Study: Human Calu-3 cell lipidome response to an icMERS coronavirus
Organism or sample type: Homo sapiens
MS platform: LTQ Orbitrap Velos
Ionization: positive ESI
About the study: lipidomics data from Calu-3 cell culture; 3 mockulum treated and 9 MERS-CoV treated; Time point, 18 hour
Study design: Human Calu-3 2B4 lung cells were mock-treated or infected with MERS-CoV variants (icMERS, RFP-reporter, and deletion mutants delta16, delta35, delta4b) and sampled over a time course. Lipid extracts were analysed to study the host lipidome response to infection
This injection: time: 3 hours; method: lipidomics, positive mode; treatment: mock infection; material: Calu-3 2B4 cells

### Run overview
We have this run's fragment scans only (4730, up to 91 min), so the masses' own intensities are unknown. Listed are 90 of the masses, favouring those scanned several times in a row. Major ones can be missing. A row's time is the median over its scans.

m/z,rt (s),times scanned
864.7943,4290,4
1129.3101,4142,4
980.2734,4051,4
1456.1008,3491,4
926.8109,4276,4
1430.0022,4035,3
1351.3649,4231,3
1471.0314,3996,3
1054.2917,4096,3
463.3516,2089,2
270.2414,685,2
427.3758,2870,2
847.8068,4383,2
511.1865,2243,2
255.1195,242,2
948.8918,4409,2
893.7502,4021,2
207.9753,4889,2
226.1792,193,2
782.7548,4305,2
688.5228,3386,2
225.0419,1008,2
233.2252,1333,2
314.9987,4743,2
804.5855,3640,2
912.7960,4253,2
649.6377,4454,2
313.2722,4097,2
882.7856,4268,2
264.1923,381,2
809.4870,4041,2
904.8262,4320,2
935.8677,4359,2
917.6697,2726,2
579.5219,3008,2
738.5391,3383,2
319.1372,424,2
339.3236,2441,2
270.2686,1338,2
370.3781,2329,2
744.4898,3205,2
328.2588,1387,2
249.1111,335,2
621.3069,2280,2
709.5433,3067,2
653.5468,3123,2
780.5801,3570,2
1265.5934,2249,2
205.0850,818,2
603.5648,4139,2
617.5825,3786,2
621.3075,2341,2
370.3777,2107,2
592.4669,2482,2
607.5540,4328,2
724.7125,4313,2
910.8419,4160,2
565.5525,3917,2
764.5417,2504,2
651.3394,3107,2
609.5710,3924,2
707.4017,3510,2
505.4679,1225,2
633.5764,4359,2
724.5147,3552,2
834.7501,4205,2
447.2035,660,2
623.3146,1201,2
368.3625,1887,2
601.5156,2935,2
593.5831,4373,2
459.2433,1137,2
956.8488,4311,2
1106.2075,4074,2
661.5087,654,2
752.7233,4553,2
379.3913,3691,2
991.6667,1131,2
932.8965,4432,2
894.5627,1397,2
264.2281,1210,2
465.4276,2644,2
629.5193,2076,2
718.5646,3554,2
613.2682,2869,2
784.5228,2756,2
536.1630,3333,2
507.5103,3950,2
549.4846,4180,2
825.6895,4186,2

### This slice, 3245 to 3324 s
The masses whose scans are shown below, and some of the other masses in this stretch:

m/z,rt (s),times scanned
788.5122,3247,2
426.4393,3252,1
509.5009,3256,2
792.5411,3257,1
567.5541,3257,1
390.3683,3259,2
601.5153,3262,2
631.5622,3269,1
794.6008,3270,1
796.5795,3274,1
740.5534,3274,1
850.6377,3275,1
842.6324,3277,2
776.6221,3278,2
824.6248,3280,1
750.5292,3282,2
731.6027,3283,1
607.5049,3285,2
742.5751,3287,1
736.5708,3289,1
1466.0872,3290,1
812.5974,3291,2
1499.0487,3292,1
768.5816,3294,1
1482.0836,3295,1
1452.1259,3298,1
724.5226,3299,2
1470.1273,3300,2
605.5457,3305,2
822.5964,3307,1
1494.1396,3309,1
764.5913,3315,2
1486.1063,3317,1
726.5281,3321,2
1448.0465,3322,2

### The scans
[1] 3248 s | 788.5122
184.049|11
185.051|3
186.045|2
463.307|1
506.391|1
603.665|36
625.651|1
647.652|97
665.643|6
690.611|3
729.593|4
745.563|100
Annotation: Tentative composition C43H76NNaO8P+. This scan alone may not settle the call. Some main peaks are unassigned, so the spectrum may be mixed.

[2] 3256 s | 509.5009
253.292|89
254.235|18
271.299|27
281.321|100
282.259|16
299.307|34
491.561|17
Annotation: The ion is C32H65N2O2+. This scan alone may not settle the call.

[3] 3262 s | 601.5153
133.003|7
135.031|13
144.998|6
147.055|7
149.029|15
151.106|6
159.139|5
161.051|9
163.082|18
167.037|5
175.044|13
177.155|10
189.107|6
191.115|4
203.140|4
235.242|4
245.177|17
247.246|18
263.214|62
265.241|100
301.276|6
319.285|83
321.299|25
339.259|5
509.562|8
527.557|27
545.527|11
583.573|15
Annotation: Tentative composition C39H69O4+. This scan alone may not settle the call.

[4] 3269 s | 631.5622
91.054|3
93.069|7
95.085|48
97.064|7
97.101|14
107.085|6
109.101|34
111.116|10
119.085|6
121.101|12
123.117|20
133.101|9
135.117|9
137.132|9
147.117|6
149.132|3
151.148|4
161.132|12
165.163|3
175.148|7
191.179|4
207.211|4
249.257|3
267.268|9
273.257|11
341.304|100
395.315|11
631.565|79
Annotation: Ion C41H75O4+, likely [M+H-H2O]+ of C41H76O5; structure open. Likely class: Glycerolipids.

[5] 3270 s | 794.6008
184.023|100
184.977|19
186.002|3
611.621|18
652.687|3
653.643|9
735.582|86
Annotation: Tentative composition C46H85NO7P+. This scan alone may not settle the call.

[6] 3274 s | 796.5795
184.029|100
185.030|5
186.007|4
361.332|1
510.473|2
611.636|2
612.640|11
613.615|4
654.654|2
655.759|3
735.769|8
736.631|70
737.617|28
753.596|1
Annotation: Tentative composition C45H83NO8P+.

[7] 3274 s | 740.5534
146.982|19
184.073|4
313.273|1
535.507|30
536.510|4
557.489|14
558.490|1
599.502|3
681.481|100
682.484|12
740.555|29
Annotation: Precursor loses C3H9N to 681.481. Tentatively the lipid PC O-32:1 (C40H80NO7P, [M+Na]+).

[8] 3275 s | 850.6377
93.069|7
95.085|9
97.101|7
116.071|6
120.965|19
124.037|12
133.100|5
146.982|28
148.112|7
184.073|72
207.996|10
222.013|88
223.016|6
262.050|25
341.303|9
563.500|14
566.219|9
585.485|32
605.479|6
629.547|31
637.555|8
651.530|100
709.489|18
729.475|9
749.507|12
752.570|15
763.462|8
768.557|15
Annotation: Low-mass fragments fit 148.112 C10H14N+, 116.071 C5H10NO2+, 97.101 C7H13+, 95.085 C7H11+, 93.069 C7H9+.

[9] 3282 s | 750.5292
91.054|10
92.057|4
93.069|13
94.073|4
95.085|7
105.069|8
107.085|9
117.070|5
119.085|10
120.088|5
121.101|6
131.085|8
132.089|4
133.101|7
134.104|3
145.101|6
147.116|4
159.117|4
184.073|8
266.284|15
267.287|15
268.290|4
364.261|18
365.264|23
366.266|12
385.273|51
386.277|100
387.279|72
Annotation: Low-mass fragments fit 131.085 C10H11+, 119.085 C9H11+, 107.085 C8H11+, 93.069 C7H9+, 91.054 C7H7+.

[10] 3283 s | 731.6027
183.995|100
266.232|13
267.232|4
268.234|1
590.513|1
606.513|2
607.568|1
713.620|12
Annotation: The ion is C41H84N2O6P+. This scan alone may not settle the call.

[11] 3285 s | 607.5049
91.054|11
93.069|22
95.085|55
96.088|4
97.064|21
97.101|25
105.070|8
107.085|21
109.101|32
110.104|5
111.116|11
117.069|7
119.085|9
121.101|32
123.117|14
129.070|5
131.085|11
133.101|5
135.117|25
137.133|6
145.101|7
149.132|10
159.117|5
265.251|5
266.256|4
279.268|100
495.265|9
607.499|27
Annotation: Tentative composition C41H67O3+.

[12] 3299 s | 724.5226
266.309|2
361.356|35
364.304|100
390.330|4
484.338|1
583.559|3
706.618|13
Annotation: Tentative composition C41H75NO7P+. This scan alone may not settle the call.

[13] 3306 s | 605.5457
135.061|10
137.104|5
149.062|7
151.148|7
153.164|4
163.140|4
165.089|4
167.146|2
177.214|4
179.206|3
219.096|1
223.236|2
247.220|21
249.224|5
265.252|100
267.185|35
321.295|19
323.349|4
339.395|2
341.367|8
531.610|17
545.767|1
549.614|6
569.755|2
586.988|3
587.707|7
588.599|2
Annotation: Tentative composition C39H73O4+.

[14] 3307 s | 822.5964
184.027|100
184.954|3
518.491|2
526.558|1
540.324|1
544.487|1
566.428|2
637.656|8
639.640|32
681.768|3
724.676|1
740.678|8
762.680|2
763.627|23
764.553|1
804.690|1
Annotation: Tentative composition C47H85NO8P+.

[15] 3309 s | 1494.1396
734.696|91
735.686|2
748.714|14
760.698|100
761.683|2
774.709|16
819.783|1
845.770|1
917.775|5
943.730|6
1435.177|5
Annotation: Tentative composition C80H164N2NaO16P2+. Another ion of the same compound would help confirm this. Some main peaks are unassigned, so the spectrum may be mixed.

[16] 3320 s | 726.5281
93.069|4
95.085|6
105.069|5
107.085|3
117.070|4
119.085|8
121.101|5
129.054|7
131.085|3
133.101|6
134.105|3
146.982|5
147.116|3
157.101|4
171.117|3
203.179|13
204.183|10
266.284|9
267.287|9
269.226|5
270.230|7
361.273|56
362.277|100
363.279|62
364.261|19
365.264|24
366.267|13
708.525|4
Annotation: Low-mass fragments fit 133.101 C10H13+, 129.054 C6H9O3+, 119.085 C9H11+, 95.085 C7H11+.

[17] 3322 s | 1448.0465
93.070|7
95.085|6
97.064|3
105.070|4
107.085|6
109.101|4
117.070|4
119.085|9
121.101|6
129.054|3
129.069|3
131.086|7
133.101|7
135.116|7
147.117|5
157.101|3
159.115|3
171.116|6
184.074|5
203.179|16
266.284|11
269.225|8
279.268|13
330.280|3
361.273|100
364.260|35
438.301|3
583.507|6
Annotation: Tentatively the lipid PE O-36:5 (C41H74NO7P, [2M+H]+). Another ion of the same compound would help confirm this.

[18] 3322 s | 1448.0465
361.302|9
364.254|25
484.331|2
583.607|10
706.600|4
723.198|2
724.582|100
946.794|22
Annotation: Tentative composition C82H149N2O14P2+. Another ion of the same compound would help confirm this. Some main peaks are unassigned, so the spectrum may be mixed.

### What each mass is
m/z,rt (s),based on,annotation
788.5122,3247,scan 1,tentatively C43H76NNaO8P+ (the spectrum may be mixed)
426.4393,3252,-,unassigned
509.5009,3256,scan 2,probably C32H65N2O2+
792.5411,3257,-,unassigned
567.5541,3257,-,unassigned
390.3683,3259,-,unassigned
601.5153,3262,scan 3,tentatively C39H69O4+
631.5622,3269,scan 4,probably C41H76O5 [M+H-H2O]+
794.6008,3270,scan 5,tentatively C46H85NO7P+
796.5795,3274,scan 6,tentatively C45H83NO8P+
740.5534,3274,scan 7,"tentatively PC O-32:1, C40H80NO7P [M+Na]+"
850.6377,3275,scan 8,unassigned
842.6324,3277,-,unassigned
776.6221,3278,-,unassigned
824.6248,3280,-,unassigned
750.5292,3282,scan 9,unassigned
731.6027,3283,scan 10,probably C41H84N2O6P+
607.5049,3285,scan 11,tentatively C41H67O3+
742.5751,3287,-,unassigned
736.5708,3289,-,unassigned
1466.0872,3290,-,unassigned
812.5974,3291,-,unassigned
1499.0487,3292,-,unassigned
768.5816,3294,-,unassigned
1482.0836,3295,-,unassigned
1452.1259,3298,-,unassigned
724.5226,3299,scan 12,tentatively C41H75NO7P+
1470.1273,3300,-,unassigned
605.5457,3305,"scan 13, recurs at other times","tentatively C39H73O4+ (perhaps background, or a peak's tail)"
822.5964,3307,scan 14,tentatively C47H85NO8P+
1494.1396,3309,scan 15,tentatively C80H164N2NaO16P2+ (the spectrum may be mixed)
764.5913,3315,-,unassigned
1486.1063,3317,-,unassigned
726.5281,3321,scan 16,unassigned
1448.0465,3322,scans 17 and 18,"tentatively PE O-36:5, C41H74NO7P [2M+H]+"